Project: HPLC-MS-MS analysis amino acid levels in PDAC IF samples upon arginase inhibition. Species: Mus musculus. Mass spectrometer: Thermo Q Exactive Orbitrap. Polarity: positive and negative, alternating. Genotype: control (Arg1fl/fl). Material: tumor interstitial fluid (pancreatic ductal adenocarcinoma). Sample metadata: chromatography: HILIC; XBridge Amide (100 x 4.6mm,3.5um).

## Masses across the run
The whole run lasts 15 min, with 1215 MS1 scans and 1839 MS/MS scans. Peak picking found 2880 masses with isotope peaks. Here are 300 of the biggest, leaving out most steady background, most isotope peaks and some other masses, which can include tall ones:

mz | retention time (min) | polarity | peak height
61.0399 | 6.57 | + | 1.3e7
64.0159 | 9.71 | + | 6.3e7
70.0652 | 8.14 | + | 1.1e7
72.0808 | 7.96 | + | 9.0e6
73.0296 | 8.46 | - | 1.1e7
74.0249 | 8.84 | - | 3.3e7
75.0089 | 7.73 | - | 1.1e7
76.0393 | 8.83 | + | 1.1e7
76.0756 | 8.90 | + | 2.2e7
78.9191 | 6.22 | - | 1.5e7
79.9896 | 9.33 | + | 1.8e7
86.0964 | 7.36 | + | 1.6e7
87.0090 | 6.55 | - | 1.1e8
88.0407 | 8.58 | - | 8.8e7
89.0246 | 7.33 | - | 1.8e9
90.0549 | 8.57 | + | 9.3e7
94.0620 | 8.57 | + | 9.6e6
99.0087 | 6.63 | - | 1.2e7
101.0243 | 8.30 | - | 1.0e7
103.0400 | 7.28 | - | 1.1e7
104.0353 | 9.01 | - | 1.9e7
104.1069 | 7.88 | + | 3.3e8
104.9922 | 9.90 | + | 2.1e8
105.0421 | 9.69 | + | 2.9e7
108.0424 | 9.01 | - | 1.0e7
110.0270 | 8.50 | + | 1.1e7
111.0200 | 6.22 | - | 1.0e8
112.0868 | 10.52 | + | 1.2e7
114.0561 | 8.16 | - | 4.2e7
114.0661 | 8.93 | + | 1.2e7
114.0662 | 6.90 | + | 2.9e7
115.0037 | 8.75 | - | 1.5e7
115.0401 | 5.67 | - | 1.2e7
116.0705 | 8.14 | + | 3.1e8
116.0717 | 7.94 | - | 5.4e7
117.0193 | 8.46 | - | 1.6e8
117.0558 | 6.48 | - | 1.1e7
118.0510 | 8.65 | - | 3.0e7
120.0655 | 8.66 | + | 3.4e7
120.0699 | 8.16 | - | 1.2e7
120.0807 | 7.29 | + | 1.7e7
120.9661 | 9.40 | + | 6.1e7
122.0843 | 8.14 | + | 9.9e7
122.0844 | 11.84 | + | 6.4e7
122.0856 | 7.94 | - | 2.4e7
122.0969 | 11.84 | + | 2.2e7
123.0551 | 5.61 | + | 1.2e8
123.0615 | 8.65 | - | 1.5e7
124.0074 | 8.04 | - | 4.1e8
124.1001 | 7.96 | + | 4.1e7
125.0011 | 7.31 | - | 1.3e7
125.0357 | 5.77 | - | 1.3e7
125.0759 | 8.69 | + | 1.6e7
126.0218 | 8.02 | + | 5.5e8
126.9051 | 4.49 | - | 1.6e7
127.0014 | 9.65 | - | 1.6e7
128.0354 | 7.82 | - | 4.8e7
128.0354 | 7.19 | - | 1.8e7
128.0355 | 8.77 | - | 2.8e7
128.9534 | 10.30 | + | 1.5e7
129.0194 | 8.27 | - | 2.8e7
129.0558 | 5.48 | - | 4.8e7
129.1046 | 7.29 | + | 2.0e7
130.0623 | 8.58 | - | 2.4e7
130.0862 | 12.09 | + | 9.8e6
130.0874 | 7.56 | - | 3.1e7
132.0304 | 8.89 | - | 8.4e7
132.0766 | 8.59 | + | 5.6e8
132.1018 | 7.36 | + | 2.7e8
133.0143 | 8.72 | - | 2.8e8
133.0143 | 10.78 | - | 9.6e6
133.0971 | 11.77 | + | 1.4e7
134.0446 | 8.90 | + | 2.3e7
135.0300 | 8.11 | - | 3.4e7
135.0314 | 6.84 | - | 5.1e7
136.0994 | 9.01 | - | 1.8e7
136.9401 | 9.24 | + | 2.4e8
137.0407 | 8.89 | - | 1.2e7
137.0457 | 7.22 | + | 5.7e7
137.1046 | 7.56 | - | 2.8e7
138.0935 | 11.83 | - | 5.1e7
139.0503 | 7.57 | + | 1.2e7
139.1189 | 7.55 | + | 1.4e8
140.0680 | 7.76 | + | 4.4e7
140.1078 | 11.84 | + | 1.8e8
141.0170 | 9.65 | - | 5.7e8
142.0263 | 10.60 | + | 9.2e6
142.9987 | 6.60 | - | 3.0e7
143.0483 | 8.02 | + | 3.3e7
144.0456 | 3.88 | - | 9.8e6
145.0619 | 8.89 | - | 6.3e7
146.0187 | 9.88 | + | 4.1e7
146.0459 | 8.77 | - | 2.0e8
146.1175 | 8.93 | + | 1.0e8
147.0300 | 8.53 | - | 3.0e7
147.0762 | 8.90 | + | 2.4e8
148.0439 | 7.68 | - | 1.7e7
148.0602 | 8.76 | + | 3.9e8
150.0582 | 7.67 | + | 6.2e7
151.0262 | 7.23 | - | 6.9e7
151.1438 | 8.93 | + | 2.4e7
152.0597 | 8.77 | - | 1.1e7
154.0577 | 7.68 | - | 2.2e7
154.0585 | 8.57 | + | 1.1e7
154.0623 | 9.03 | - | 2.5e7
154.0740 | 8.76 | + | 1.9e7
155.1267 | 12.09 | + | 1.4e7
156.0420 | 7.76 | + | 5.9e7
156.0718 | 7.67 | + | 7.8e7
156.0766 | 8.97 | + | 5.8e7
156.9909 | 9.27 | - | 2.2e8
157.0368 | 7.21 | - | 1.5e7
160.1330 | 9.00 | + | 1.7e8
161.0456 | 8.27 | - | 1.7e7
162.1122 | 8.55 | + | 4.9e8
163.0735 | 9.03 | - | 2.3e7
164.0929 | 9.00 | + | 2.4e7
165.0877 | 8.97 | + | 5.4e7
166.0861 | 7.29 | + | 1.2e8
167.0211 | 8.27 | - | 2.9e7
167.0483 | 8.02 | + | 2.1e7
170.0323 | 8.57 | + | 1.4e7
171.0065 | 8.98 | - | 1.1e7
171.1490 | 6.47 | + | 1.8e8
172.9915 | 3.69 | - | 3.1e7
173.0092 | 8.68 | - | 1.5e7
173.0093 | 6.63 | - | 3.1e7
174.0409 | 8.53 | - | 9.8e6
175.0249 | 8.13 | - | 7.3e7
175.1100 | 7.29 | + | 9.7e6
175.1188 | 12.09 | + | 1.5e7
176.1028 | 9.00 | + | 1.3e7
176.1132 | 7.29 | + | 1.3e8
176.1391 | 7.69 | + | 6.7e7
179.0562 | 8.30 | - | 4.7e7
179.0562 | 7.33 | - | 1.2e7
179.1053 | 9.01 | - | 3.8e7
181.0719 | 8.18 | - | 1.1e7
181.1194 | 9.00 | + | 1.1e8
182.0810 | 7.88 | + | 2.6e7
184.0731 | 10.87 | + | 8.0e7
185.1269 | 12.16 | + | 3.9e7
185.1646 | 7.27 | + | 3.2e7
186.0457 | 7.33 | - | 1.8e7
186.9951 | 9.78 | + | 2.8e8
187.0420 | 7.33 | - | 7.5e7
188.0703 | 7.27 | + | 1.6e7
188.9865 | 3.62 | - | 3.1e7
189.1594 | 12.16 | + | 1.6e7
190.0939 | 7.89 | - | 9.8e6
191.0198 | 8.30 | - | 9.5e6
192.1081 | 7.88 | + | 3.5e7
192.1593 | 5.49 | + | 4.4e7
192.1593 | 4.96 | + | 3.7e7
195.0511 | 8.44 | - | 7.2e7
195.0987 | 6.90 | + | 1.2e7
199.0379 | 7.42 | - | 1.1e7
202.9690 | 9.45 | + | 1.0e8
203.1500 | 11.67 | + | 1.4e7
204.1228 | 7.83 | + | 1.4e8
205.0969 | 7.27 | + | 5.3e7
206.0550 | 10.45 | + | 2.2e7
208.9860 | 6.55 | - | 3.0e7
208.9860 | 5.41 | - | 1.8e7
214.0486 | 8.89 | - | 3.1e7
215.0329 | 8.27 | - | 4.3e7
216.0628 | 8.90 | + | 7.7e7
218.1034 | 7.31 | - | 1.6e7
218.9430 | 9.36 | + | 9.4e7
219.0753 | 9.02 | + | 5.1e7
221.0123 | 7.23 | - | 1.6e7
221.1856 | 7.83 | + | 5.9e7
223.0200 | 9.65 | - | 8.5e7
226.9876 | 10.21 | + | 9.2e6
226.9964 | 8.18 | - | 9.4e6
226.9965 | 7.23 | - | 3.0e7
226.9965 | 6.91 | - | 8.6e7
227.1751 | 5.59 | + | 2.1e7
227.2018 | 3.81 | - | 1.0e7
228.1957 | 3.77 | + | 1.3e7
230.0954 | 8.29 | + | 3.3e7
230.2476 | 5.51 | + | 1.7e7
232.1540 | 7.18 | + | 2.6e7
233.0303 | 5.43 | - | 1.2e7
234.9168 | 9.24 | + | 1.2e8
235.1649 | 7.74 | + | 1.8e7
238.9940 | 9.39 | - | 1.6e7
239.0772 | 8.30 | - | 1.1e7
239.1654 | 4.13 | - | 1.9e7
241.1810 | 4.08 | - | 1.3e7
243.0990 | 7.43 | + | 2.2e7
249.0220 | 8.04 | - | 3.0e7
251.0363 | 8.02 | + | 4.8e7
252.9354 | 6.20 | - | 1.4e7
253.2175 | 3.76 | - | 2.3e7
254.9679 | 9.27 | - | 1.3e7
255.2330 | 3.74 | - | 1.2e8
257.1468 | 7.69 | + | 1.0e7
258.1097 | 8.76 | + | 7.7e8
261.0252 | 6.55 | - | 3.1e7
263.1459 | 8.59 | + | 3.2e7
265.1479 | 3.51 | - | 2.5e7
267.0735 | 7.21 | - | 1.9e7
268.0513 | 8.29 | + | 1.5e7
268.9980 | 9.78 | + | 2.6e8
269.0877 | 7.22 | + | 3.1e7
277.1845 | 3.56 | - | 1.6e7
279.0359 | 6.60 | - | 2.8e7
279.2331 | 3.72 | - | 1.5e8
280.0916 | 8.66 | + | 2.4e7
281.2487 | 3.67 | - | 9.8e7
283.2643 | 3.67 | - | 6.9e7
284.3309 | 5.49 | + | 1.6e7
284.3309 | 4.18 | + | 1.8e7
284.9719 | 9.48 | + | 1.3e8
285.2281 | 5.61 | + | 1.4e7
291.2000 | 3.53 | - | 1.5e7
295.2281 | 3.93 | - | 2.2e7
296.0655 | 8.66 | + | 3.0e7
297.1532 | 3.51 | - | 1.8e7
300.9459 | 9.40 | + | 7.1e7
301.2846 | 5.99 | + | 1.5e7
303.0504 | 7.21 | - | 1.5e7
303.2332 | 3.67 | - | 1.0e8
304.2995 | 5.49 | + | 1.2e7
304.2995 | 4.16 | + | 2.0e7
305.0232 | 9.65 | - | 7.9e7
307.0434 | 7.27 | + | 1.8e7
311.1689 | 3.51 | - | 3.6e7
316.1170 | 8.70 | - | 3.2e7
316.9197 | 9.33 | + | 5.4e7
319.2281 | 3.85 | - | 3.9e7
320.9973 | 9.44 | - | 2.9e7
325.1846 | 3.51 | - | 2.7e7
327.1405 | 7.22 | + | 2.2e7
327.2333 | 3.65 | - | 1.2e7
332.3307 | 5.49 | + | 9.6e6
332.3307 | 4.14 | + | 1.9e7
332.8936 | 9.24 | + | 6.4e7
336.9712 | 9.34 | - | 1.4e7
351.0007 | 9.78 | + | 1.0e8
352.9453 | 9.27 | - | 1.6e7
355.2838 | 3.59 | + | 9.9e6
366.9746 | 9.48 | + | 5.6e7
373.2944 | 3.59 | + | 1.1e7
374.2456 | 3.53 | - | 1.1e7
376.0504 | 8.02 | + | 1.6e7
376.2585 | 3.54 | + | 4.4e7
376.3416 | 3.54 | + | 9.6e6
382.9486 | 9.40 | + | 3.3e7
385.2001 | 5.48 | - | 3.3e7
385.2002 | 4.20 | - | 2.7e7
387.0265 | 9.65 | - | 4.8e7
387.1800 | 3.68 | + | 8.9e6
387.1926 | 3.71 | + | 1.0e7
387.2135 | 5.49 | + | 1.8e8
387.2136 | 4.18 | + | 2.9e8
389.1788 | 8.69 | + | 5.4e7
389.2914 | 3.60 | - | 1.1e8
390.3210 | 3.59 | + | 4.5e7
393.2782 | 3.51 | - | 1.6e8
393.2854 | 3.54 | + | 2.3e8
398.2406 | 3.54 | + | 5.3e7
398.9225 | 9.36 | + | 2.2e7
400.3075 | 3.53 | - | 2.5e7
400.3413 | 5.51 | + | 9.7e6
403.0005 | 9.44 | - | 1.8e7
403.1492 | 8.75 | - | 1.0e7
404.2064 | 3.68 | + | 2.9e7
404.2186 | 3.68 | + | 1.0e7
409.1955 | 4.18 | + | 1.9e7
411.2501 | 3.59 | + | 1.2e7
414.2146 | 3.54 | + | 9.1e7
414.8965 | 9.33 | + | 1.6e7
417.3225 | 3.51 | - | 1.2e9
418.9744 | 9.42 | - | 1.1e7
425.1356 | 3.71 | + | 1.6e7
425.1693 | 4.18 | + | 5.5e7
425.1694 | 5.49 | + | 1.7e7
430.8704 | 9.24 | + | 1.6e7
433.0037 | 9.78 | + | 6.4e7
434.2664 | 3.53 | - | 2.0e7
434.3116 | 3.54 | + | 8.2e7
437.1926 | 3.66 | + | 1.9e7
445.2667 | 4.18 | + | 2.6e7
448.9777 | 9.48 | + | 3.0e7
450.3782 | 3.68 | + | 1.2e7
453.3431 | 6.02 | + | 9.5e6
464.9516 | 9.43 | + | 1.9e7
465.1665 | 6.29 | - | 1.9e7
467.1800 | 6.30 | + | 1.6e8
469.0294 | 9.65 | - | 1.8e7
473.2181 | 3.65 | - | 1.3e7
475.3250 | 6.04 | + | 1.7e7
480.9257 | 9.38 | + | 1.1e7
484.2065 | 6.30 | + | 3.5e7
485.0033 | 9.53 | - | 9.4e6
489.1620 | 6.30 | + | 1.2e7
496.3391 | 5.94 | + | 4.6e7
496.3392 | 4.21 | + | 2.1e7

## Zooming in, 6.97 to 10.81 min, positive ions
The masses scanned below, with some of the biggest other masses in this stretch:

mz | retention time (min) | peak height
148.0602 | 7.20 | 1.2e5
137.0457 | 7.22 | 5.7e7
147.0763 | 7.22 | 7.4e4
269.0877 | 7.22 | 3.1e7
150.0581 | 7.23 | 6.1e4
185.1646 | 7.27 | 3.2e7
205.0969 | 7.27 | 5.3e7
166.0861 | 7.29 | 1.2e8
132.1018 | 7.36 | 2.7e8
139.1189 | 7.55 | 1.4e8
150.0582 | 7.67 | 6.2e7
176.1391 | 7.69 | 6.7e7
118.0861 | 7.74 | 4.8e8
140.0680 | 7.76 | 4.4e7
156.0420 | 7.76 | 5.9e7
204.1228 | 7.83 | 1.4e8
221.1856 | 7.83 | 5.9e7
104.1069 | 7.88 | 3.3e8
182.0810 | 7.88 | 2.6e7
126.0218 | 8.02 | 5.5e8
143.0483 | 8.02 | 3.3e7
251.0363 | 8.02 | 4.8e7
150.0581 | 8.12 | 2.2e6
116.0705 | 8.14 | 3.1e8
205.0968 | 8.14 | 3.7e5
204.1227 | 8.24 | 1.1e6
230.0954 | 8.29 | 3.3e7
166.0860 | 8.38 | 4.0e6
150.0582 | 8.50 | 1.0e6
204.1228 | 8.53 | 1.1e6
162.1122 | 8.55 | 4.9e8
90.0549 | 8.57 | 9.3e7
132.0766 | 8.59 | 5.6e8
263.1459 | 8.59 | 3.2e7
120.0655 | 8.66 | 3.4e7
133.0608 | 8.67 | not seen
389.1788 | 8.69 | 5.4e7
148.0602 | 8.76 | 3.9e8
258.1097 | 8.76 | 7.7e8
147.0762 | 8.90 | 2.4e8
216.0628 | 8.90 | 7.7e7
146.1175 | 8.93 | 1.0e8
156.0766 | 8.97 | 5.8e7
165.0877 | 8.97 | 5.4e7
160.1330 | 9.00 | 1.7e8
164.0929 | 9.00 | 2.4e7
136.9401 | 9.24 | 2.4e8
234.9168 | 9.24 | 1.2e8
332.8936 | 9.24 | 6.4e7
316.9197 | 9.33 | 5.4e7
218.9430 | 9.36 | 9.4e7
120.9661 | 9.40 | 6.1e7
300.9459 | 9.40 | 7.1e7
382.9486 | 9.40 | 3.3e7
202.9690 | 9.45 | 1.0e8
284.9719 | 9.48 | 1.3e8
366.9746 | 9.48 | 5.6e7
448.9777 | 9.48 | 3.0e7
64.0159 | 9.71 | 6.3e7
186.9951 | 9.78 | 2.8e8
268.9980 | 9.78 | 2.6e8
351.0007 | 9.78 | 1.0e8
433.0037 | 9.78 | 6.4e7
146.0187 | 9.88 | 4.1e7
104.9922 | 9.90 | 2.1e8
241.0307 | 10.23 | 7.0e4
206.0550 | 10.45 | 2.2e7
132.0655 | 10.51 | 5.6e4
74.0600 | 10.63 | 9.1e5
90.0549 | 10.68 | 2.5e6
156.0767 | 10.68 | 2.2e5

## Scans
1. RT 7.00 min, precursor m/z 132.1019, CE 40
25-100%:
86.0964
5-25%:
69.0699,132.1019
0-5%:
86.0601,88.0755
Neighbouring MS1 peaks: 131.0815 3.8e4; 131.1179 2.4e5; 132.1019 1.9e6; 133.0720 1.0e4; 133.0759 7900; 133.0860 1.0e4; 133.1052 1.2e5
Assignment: Tentatively Isoleucine, CCC(C)C(N)C(=O)O or a related isomer (C6H13NO2, [M+H]+). Confidence 0.53.
Peak assignments:
  69.0699: C5H9+ (CH5NO2 lost)
  86.0964: C5H12N+ (CH2O2 lost)
  132.1019: precursor
Possible structures for C6H13NO2 [M+H]+ (probability):
  0.32 Isoleucine, CCC(C)C(N)C(=O)O
  0.09 Leucine, CC(C)CC(N)C(=O)O
  0.03 Norleucine, CCCCC(N)C(=O)O
  0.56 something else

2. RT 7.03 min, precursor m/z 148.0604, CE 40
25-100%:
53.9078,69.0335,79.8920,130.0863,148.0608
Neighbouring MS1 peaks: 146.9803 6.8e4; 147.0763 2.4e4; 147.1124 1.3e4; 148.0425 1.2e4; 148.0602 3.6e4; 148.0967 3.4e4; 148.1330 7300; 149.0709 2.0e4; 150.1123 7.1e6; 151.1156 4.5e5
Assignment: Composition C5H10NO4+; not identified further. A better scan would help confirm this. Some main peaks are unassigned, so the spectrum may be mixed. The spectrum may be mixed.

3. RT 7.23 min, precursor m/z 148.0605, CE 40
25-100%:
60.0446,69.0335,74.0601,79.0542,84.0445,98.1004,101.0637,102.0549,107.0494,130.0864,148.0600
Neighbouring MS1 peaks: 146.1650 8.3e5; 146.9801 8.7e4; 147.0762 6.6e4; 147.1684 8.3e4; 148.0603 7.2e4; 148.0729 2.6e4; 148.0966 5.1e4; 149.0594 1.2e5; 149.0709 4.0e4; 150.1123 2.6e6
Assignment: Composition C5H10NO4+; not identified further. The spectrum may be mixed.

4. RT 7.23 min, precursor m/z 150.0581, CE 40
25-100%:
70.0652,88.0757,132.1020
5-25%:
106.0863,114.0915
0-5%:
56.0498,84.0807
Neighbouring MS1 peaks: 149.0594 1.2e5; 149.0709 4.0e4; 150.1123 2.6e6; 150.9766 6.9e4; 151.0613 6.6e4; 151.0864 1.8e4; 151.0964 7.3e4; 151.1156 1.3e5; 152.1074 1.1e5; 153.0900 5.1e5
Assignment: Small ions: 88.0757 C4H10NO+, 70.0652 C4H8N+. Possible markers: 70.0652 (proline immonium). The spectrum may be mixed.

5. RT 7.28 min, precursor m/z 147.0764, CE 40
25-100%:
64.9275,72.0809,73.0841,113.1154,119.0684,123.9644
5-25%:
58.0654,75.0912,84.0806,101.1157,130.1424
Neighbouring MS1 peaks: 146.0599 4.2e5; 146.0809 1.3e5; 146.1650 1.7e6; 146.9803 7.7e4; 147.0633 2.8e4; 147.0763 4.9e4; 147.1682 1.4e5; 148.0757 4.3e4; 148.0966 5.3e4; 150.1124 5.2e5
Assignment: Composition C5H11N2O3+; not identified further. Some main peaks are unassigned, so the spectrum may be mixed. The spectrum may be mixed.

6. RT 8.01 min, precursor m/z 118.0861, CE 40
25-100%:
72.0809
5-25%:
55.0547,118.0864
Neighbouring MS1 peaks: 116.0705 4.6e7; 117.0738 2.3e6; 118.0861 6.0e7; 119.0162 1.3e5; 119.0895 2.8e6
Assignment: Composition C5H12NO2+; not identified further. Confidence 1.00.
Peak assignments:
  55.0547: C4H7+ (CH5NO2 lost)
  72.0809: C4H10N+ (CH2O2 lost)
  118.0864: precursor

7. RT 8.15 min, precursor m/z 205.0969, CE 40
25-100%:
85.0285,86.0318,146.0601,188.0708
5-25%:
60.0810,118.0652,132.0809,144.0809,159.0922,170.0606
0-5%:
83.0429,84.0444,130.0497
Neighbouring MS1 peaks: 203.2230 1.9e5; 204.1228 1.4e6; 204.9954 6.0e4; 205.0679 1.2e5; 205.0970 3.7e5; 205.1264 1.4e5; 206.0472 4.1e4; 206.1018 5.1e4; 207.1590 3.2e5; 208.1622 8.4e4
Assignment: C11H12N2O2, [M+H]+: Tryptophan or an isomer (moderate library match). NC(Cc1c[nH]c2ccccc12)C(=O)O Alternative with the same formula: O=C(O)CNCc1c[nH]c2ccccc12.
Peak assignments:
  118.0652: C8H8N+ (C3H5NO2 lost)
  132.0809: C9H10N+ (C2H3NO2 lost)
  144.0809: C10H10N+ (CH3NO2 lost)
  146.0601: C9H8NO+ (C2H5NO lost)
  159.0922: C10H11N2+ (CH2O2 lost)
  170.0606: C11H8NO+ (H2O + NH3 lost)
  188.0708: C11H10NO2+ (NH3 lost)

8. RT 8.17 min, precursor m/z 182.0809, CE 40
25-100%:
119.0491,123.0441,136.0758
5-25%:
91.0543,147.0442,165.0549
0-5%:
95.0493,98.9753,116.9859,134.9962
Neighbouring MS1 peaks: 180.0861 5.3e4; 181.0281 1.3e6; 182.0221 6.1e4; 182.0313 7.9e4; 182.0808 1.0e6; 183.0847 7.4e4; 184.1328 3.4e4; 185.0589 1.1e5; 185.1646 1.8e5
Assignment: Putatively Tyrosine (C9H11NO3, [M+H]+): NC(Cc1ccc(O)cc1)C(=O)O.
Peak assignments:
  91.0543: C7H7+ (C2H5NO3 lost)
  95.0493: C6H7O+ (C3H5NO2 lost)
  119.0491: C8H7O+ (CH5NO2 lost)
  123.0441: C7H7O2+ (C2H5NO lost)
  136.0758: C8H10NO+ (CH2O2 lost)
  147.0442: C9H7O2+ (H2O + NH3 lost)
  165.0549: C9H9O3+ (NH3 lost)

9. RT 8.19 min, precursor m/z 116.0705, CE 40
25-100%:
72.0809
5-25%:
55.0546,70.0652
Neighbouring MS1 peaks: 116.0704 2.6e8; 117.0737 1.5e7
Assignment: Composition C5H10NO2+; not identified further. Confidence 1.00.
Peak assignments:
  55.0546: C4H7+ (CH3NO2 lost)
  70.0652: C4H8N+ (CH2O2 lost)
  72.0809: C4H10N+ (CO2 lost)

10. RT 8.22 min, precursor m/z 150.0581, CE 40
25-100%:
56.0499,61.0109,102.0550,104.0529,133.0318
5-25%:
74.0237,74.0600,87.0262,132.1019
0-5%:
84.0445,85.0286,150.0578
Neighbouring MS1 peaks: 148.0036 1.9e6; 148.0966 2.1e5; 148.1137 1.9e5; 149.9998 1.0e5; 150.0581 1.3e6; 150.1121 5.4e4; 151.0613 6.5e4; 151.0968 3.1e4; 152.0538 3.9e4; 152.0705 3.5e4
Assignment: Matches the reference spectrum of Methionine. Formula C5H11NO2S, ion [M+H]+, structure O=C(O)C(N)CCSC.
Peak assignments:
  56.0499: C3H6N+ (C2H6O2S lost)
  61.0109: C2H5S+ (C3H7NO2 lost)
  74.0237: C2H4NO2+ (C3H8S lost)
  74.0600: C3H8NO+ (C2H4OS lost)
  84.0445: C4H6NO+
  85.0286: C4H5O2+
  87.0262: C4H7S+ (CH5NO2 lost)
  102.0550: C4H8NO2+ (CH4S lost)
  104.0529: C4H10NS+ (CH2O2 lost)
  133.0318: C5H9O2S+ (NH3 lost)
  150.0578: precursor

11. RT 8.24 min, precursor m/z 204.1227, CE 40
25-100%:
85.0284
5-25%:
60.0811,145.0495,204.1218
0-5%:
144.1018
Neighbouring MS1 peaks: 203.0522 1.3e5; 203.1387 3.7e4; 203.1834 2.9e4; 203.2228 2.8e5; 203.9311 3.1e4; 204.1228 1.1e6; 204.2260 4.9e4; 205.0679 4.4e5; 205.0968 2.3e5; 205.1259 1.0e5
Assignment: Composition C9H18NO4+; not identified further. Confidence 1.00. Class: Carboxylic acids and derivatives.
Peak assignments:
  60.0811: C3H10N+
  85.0284: C4H5O2+
  145.0495: C6H9O4+ (C3H9N lost)
  204.1218: precursor

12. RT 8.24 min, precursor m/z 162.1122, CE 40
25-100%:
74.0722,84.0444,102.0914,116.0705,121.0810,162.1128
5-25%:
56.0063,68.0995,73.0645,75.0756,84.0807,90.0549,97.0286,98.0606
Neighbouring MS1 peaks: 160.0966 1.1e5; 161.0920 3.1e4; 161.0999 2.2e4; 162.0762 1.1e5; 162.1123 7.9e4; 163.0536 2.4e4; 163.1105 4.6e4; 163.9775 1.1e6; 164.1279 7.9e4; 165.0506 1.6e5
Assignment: Composition C7H16NO3+; not identified further. Confidence 1.00.
Peak assignments:
  73.0645: C4H9O+ (C3H7NO2 lost)
  84.0444: C4H6NO+
  84.0807: C5H10N+ (C2H6O3 lost)
  90.0549: C3H8NO2+ (C4H8O lost)
  98.0606: C5H8NO+
  102.0914: C5H12NO+ (C2H4O2 lost)
  116.0705: C5H10NO2+ (C2H6O lost)
  162.1128: precursor

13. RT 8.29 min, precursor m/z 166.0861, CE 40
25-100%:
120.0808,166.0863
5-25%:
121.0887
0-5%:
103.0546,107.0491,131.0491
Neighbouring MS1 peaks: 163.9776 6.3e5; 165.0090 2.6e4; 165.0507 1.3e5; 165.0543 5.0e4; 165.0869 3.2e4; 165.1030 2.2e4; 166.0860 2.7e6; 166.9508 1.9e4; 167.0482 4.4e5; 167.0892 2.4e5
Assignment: Composition C9H12NO2+; not identified further. Confidence 1.00.
Peak assignments:
  103.0546: C8H7+ (CH5NO2 lost)
  120.0808: C8H10N+ (CH2O2 lost)
  121.0887: C8H11N+•
  166.0863: precursor

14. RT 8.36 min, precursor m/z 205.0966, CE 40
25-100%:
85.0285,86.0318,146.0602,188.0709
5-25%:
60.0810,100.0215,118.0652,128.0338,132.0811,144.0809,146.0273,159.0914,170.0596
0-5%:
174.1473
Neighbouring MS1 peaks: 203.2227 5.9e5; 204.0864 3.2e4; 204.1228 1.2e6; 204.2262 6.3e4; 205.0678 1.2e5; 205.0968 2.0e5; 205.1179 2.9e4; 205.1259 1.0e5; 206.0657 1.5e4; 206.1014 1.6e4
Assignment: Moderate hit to Tryptophan, NC(Cc1c[nH]c2ccccc12)C(=O)O; C11H12N2O2 as [M+H]+. The formula is firmer than the structure. The spectrum does not separate it from O=C(O)CNCc1c[nH]c2ccccc12.
Peak assignments:
  118.0652: C8H8N+ (C3H5NO2 lost)
  132.0811: C9H10N+ (C2H3NO2 lost)
  144.0809: C10H10N+ (CH3NO2 lost)
  146.0602: C9H8NO+ (C2H5NO lost)
  159.0914: C10H11N2+ (CH2O2 lost)
  170.0596: C11H8NO+ (H2O + NH3 lost)
  188.0709: C11H10NO2+ (NH3 lost)

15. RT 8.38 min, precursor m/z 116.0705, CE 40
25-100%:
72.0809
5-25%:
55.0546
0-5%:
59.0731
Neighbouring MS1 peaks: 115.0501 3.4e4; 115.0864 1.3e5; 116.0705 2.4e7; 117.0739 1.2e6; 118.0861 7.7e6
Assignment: Composition C5H10NO2+; not identified further. Confidence 1.00.
Peak assignments:
  55.0546: C4H7+ (CH3NO2 lost)
  72.0809: C4H10N+ (CO2 lost)

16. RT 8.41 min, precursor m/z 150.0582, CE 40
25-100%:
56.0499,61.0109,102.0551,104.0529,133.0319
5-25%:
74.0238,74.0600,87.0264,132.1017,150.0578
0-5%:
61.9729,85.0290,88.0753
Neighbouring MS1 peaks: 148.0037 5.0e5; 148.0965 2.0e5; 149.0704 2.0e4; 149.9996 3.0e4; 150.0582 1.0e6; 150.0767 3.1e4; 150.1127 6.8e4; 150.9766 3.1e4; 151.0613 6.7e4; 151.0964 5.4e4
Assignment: Level 2: Methionine | C5H11NO2S | [M+H]+ | CSCCC(N)C(=O)O.
Peak assignments:
  56.0499: C3H6N+ (C2H6O2S lost)
  61.0109: C2H5S+ (C3H7NO2 lost)
  74.0238: C2H4NO2+ (C3H8S lost)
  74.0600: C3H8NO+ (C2H4OS lost)
  85.0290: C4H5O2+
  87.0264: C4H7S+ (CH5NO2 lost)
  102.0551: C4H8NO2+ (CH4S lost)
  104.0529: C4H10NS+ (CH2O2 lost)
  133.0319: C5H9O2S+ (NH3 lost)
  150.0578: precursor

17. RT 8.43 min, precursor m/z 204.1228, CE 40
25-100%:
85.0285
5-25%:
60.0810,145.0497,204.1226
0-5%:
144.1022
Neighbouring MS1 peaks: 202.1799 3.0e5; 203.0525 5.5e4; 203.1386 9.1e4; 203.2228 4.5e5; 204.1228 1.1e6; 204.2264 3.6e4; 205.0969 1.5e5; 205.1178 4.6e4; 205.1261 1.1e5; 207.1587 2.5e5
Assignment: Composition C9H18NO4+; not identified further. Confidence 1.00. Class: Carboxylic acids and derivatives.
Peak assignments:
  60.0810: C3H10N+
  85.0285: C4H5O2+
  145.0497: C6H9O4+ (C3H9N lost)
  204.1226: precursor

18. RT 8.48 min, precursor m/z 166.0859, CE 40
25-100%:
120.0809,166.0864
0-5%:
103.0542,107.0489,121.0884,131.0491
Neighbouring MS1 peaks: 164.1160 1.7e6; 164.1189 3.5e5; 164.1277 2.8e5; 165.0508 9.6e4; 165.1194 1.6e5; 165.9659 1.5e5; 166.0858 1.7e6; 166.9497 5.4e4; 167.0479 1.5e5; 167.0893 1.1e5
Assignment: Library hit: Phenylalanine; C9H11NO2; [M+H]+; NC(Cc1ccccc1)C(=O)O.
Peak assignments:
  103.0542: C8H7+ (CH5NO2 lost)
  107.0489: C7H7O+ (C2H5NO lost)
  120.0809: C8H10N+ (CH2O2 lost)
  131.0491: C9H7O+ (H2O + NH3 lost)
  166.0864: precursor

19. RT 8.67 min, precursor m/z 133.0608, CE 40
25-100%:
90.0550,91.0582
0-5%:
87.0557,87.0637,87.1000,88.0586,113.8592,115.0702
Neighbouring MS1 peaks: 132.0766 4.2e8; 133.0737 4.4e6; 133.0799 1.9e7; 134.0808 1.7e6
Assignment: Composition C4H9N2O3+; not identified further.

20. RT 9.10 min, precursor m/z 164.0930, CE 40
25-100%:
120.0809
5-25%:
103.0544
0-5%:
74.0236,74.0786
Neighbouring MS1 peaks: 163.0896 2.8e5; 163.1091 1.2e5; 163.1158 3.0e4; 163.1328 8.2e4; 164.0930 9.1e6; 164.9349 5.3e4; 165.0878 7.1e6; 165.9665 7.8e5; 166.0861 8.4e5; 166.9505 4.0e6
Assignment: Small ions: 120.0809 C8H10N+, 103.0544 C8H7+. Possible markers: 120.0809 (phenylalanine immonium).

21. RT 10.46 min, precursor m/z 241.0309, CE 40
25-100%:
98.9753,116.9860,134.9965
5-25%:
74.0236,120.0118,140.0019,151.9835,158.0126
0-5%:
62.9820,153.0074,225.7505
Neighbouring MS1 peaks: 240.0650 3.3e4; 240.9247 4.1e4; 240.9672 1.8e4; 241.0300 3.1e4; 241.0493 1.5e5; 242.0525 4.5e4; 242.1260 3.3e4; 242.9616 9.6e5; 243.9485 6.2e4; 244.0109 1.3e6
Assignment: C6H12N2O4S2, seen as [M+H]+; assigned to Cystine, NC(CSSCC(N)C(=O)O)C(=O)O. Some main peaks are unassigned, so the spectrum may be mixed. The spectrum may be mixed.

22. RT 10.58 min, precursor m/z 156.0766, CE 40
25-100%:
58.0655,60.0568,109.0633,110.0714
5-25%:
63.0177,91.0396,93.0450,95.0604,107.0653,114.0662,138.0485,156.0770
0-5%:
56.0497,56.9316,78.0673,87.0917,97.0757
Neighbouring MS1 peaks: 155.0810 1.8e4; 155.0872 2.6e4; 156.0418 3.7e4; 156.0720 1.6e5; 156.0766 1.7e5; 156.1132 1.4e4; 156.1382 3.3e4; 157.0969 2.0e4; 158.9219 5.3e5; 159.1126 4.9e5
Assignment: [M+H]+ of C6H9N3O2, probably histidine, NC(Cc1c[nH]cn1)C(=O)O. Confidence 0.83. Class: Carboxylic acids and derivatives. The spectrum may be mixed.
Peak assignments:
  58.0655: C3H8N+ (C3H2N2O2 lost)
  93.0450: C5H5N2+ (CH5NO2 lost)
  95.0604: C5H7N2+ (CH3NO2 lost)
  97.0757: C5H9N2+ (CHNO2 lost)
  109.0633: C5H7N3+•
  110.0714: C5H8N3+ histidine immonium
  114.0662: C4H8N3O+ (C2H2O lost)
  156.0770: precursor
Possible structures for C6H9N3O2 [M+H]+ (probability):
  0.83 histidine, NC(Cc1c[nH]cn1)C(=O)O
  0.17 something else

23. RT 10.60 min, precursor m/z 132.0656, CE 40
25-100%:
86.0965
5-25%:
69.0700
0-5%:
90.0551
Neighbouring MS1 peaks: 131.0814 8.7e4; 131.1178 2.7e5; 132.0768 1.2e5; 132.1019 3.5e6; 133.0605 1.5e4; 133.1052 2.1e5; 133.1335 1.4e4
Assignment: Composition C5H10NO3+; not identified further. A better scan would help confirm this. Some main peaks are unassigned, so the spectrum may be mixed. The spectrum may be mixed.

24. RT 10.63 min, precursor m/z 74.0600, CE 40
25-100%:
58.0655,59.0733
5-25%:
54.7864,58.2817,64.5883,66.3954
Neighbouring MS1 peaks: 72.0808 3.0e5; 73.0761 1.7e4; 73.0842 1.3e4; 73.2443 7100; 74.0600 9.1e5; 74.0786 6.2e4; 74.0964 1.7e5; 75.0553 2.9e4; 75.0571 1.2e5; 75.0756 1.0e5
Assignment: Composition C3H8NO+; not identified further.

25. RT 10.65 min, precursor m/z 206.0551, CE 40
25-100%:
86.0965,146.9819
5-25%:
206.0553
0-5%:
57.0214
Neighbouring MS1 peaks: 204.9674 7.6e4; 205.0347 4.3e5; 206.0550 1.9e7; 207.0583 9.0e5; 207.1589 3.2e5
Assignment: Tentatively Phosphocholine, C[N+](C)(C)CCOP(=O)([O-])O (C5H14NO4P, [M+Na]+). Confidence 0.57.
Peak assignments:
  86.0965: C5H12N+
  146.9819: C2H5NaO4P+ (C3H9N lost)
  206.0553: precursor
Possible structures for C5H14NO4P [M+Na]+ (probability):
  0.57 Phosphocholine, C[N+](C)(C)CCOP(=O)([O-])O
  0.43 something else

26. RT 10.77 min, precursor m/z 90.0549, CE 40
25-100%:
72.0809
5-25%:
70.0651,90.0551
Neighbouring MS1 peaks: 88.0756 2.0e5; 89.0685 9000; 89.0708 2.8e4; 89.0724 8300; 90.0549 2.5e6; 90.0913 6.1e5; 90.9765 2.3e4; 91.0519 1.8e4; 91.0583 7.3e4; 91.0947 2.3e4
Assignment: Composition C3H8NO2+; not identified further. Some main peaks are unassigned, so the spectrum may be mixed.

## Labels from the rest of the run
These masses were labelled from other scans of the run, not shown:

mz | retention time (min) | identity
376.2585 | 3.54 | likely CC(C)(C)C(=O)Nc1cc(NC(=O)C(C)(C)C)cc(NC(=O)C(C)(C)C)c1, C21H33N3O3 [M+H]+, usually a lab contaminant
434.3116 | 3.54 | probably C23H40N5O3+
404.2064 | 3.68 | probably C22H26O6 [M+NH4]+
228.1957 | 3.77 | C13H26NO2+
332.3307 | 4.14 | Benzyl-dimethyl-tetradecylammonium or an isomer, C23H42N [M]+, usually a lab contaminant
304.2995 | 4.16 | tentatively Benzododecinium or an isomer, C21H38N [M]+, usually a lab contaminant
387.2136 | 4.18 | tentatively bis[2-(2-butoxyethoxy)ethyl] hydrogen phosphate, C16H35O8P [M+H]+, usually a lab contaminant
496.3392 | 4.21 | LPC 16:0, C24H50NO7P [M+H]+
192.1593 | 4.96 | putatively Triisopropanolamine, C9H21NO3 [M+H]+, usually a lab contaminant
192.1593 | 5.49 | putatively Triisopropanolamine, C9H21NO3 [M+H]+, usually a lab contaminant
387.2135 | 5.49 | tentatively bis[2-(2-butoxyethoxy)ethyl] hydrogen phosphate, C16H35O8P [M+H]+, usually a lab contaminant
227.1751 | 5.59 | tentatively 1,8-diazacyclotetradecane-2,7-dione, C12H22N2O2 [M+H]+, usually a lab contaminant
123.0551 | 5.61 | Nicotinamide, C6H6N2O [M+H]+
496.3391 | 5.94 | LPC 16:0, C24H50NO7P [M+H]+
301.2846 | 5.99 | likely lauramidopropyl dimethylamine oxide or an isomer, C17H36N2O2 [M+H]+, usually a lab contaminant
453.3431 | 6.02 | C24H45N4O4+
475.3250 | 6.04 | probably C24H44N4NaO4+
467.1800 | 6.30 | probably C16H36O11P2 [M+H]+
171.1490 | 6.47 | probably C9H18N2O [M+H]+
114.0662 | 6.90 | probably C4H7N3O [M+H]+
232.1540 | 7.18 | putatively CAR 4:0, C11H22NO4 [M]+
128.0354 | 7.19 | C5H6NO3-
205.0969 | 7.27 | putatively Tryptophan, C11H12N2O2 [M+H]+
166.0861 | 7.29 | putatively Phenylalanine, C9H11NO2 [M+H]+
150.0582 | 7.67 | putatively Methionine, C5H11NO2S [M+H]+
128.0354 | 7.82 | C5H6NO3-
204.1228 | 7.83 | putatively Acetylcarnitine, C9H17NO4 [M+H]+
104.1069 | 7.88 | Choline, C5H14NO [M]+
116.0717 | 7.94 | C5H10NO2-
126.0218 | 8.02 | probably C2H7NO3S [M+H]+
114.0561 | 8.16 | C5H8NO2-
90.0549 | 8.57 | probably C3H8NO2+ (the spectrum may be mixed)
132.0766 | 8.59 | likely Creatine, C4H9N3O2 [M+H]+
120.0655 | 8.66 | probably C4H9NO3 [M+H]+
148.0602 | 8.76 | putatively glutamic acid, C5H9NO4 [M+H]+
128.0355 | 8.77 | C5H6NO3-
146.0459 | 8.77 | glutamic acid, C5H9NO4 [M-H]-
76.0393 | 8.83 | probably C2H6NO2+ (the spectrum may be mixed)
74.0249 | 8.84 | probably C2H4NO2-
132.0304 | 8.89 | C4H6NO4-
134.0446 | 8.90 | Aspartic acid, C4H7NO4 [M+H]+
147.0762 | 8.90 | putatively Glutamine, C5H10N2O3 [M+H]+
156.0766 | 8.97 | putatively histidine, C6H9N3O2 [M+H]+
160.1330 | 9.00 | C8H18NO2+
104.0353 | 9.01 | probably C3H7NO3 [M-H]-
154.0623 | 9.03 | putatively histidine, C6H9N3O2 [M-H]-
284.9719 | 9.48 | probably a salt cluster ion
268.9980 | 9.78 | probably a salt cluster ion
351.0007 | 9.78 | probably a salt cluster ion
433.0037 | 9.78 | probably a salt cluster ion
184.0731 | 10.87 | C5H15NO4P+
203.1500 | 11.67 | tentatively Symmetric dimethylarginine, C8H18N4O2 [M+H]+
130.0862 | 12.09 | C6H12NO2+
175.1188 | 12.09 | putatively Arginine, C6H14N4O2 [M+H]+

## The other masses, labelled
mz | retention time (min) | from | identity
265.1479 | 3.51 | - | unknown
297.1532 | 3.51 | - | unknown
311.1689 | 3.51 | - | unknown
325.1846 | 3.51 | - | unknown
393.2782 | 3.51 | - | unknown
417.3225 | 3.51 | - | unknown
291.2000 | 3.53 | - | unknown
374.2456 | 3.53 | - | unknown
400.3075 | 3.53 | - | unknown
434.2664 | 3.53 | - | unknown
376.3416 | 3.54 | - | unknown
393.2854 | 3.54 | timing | probably [M+NH4]+ of the molecule that gives 376.2585 (C21H33N3O3), usually a lab contaminant
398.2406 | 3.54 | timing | probably [M+Na]+ of the molecule that gives 376.2585 (C21H33N3O3), usually a lab contaminant
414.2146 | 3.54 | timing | probably [M+K]+ of the molecule that gives 376.2585 (C21H33N3O3), usually a lab contaminant
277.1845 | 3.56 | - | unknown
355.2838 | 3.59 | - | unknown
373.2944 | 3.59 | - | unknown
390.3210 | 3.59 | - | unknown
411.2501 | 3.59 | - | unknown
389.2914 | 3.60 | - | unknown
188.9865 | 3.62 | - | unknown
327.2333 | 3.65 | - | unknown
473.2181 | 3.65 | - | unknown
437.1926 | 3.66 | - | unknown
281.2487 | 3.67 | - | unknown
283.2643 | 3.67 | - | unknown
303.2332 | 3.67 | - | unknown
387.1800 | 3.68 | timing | probably [M+H]+ of the molecule that gives 404.2064 (C22H26O6)
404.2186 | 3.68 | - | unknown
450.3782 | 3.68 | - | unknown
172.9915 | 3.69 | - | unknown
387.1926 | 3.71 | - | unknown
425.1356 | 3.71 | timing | probably [M+K]+ of the molecule that gives 404.2064 (C22H26O6)
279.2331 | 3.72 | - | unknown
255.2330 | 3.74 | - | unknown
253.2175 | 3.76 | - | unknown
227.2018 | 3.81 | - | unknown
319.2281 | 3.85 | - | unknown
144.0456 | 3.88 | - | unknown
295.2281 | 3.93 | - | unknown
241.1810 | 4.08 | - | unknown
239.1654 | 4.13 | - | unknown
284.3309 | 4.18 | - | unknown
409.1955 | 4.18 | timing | probably [M+Na]+ of the molecule that gives 387.2136 (C16H35O8P), usually a lab contaminant
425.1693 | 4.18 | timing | probably [M+K]+ of the molecule that gives 387.2136 (C16H35O8P), usually a lab contaminant
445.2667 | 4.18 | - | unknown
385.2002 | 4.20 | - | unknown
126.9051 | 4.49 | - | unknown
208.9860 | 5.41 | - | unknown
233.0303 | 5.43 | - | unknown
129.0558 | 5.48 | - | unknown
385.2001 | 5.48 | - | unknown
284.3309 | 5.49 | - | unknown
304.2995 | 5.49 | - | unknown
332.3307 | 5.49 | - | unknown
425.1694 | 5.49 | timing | probably [M+K]+ of the molecule that gives 387.2135 (C16H35O8P), usually a lab contaminant
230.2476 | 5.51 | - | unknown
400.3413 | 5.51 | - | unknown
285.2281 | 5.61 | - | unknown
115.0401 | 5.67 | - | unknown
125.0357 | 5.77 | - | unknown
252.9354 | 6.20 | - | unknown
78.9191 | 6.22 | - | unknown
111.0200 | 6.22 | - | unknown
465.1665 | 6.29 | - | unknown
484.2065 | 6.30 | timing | probably [M+NH4]+ of the molecule that gives 467.1800 (C16H36O11P2)
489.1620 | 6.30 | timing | probably [M+Na]+ of the molecule that gives 467.1800 (C16H36O11P2)
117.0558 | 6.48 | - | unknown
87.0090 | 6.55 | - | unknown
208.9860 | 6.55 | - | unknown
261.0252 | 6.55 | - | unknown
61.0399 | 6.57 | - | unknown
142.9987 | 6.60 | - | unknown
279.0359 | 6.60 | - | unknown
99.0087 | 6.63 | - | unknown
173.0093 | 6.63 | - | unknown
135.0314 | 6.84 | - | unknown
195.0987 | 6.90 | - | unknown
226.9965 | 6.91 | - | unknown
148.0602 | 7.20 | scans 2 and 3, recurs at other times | probably C5H10NO4+ (the spectrum may be mixed) (perhaps background, or a peak's tail)
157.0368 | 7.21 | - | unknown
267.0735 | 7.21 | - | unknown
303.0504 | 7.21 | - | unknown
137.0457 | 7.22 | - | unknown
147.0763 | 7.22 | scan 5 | probably C5H11N2O3+ (the spectrum may be mixed)
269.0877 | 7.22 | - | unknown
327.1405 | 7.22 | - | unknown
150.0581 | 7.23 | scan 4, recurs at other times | unknown (perhaps background, or a peak's tail)
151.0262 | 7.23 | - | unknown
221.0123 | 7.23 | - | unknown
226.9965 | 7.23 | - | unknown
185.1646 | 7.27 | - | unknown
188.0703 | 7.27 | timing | probably [M+H-NH3]+ of the molecule that gives 205.0969 (putatively Tryptophan)
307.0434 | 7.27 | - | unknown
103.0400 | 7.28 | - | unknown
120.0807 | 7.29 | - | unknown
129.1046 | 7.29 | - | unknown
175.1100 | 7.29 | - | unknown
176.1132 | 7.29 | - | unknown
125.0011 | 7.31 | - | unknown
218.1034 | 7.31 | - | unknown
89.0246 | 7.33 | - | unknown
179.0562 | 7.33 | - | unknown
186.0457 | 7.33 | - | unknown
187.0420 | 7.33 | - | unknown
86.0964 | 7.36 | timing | probably an in-source fragment of the molecule that gives 132.1018 (tentatively Isoleucine or an isomer)
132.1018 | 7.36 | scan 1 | tentatively Isoleucine or an isomer, C6H13NO2 [M+H]+
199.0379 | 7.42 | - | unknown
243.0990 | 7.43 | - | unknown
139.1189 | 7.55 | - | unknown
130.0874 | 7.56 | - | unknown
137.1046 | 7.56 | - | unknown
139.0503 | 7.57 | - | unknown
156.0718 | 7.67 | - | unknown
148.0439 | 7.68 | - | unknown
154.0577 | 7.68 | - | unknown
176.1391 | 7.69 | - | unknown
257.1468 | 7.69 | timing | probably [2M+Na]+ of the molecule that gives 118.0861 (C5H11NO2)
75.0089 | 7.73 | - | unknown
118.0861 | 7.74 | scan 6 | C5H12NO2+, which with 140.0680, 156.0420, 235.1649 and 257.1468 fits [M+H]+ of C5H11NO2
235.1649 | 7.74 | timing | probably [2M+H]+ of the molecule that gives 118.0861 (C5H11NO2)
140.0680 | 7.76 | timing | probably [M+Na]+ of the molecule that gives 118.0861 (C5H11NO2)
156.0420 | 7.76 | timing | probably [M+K]+ of the molecule that gives 118.0861 (C5H11NO2)
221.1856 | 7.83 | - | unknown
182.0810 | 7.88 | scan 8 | putatively Tyrosine, C9H11NO3 [M+H]+
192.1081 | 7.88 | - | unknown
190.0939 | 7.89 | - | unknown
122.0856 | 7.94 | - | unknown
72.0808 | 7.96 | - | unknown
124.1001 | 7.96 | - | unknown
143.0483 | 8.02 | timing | probably [M+NH4]+ of the molecule that gives 126.0218 (C2H7NO3S)
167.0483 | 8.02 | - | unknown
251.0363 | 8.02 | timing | probably [2M+H]+ of the molecule that gives 126.0218 (C2H7NO3S)
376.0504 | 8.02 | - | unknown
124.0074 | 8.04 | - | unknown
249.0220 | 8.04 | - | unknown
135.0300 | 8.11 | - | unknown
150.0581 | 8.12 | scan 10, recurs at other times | putatively Methionine, C5H11NO2S [M+H]+ (perhaps background, or a peak's tail)
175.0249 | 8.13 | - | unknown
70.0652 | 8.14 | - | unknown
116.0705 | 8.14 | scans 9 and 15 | C5H10NO2+
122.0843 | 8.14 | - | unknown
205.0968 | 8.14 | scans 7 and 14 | tentatively Tryptophan or an isomer, C11H12N2O2 [M+H]+
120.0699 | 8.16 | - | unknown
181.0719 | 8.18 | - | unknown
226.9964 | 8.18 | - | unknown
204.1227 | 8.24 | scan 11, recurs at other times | C9H18NO4+ (perhaps background, or a peak's tail)
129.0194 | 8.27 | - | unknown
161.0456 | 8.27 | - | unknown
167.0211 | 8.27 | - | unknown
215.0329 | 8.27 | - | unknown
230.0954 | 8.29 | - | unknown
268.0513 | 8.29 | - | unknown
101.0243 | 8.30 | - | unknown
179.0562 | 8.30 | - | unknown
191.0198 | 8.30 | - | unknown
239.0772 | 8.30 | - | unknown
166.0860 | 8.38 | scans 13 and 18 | putatively Phenylalanine, C9H11NO2 [M+H]+
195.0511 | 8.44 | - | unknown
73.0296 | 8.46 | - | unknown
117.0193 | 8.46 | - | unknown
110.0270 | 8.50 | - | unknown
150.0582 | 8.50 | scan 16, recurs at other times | putatively Methionine, C5H11NO2S [M+H]+ (perhaps background, or a peak's tail)
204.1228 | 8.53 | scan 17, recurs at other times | C9H18NO4+ (perhaps background, or a peak's tail)
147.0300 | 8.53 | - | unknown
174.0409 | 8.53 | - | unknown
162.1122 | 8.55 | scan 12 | C7H16NO3+
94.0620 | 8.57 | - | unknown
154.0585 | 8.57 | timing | probably [M+Na]+ of the molecule that gives 132.0766 (likely Creatine)
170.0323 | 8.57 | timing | probably [M+K]+ of the molecule that gives 132.0766 (likely Creatine)
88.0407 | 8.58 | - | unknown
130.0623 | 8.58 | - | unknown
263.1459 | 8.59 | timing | probably [2M+H]+ of the molecule that gives 132.0766 (likely Creatine)
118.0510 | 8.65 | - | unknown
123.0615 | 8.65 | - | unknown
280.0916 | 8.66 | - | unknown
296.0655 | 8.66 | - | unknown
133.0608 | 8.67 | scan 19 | probably C4H9N2O3+ (not in the survey scan, so doubtful)
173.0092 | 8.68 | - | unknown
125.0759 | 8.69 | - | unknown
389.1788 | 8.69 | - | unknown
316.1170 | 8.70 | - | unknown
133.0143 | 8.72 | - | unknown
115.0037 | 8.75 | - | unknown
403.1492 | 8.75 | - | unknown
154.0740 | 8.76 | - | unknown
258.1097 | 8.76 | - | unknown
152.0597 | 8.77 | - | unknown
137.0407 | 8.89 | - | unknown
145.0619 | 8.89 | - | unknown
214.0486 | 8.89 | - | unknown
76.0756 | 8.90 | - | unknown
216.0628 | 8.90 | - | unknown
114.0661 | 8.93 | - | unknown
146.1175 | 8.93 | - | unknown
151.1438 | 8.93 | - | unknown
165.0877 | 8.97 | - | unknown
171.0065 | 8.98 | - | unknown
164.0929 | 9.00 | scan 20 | unknown
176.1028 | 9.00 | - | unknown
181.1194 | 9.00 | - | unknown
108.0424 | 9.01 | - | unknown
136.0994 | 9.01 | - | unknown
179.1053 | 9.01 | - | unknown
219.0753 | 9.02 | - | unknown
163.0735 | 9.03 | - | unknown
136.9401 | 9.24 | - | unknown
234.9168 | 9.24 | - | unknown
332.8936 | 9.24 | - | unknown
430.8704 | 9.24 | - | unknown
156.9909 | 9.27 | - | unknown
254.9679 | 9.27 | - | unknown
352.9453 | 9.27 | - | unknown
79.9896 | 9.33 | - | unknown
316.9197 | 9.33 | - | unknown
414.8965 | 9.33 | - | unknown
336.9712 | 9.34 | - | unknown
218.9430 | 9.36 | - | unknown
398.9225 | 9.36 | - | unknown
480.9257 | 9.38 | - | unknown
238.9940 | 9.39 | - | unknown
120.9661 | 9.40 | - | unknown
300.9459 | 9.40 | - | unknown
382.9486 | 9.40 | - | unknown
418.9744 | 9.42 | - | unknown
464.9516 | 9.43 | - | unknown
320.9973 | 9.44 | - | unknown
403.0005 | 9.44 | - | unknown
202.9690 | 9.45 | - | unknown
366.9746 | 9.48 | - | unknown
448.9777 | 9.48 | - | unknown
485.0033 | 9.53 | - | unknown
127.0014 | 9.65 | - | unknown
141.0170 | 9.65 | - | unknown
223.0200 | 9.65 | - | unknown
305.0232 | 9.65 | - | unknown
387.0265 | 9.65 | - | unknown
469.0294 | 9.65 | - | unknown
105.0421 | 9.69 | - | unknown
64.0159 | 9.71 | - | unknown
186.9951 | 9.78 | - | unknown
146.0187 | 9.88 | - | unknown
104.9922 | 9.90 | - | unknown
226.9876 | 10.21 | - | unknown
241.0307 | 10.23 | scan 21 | likely Cystine, C6H12N2O4S2 [M+H]+ (the spectrum may be mixed)
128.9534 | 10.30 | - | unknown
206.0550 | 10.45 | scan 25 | tentatively Phosphocholine, C5H14NO4P [M+Na]+
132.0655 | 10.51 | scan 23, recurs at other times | probably C5H10NO3+ (the spectrum may be mixed) (perhaps background, or a peak's tail)
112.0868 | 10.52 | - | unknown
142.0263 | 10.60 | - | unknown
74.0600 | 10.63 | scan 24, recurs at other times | probably C3H8NO+ (perhaps background, or a peak's tail)
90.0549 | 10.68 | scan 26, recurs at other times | probably C3H8NO2+ (the spectrum may be mixed) (perhaps background, or a peak's tail)
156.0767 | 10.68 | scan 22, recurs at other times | likely histidine, C6H9N3O2 [M+H]+ (the spectrum may be mixed) (perhaps background, or a peak's tail)
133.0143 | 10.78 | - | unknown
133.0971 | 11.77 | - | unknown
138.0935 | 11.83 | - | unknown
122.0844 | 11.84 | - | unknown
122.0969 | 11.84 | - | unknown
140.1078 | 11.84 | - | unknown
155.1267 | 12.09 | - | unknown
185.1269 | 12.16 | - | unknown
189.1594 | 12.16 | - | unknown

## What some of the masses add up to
- At 3.54 min, 4 masses probably come from one molecule, likely CC(C)(C)C(=O)Nc1cc(NC(=O)C(C)(C)C)cc(NC(=O)C(C)(C)C)c1 (C21H33N3O3), usually a lab contaminant: 376.2585 [M+H]+, 398.2406 [M+Na]+, 393.2854 [M+NH4]+ and 414.2146 [M+K]+.
- At 3.68 min, 3 masses probably come from one molecule, C22H26O6: 404.2064 [M+NH4]+, 387.1800 [M+H]+ and 425.1356 [M+K]+.
- At 4.18 min, 3 masses probably come from one molecule, tentatively bis[2-(2-butoxyethoxy)ethyl] hydrogen phosphate (C16H35O8P), usually a lab contaminant: 387.2136 [M+H]+, 409.1955 [M+Na]+ and 425.1693 [M+K]+.
- At 5.49 min, 2 masses probably come from one molecule, tentatively bis[2-(2-butoxyethoxy)ethyl] hydrogen phosphate (C16H35O8P), usually a lab contaminant: 387.2135 [M+H]+ and 425.1694 [M+K]+.
- At 6.30 min, 3 masses probably come from one molecule, C16H36O11P2: 467.1800 [M+H]+, 489.1620 [M+Na]+ and 484.2065 [M+NH4]+.
- At 7.27 min, 2 masses probably come from one molecule, putatively Tryptophan (C11H12N2O2): 205.0969 [M+H]+ and 188.0703 [M+H-NH3]+.
- At 7.36 min, 2 masses probably come from one molecule, tentatively Isoleucine or an isomer (C6H13NO2): 132.1018 [M+H]+ and 86.0964 fragment.
- At 7.74 min, 5 masses probably come from one molecule, C5H11NO2: 118.0861 [M+H]+, 140.0680 [M+Na]+, 156.0420 [M+K]+, 235.1649 [2M+H]+ and 257.1468 [2M+Na]+.
- At 8.02 min, 3 masses probably come from one molecule, C2H7NO3S: 126.0218 [M+H]+, 143.0483 [M+NH4]+ and 251.0363 [2M+H]+.
- At 8.59 min, 4 masses probably come from one molecule, likely Creatine (C4H9N3O2): 132.0766 [M+H]+, 154.0585 [M+Na]+, 170.0323 [M+K]+ and 263.1459 [2M+H]+.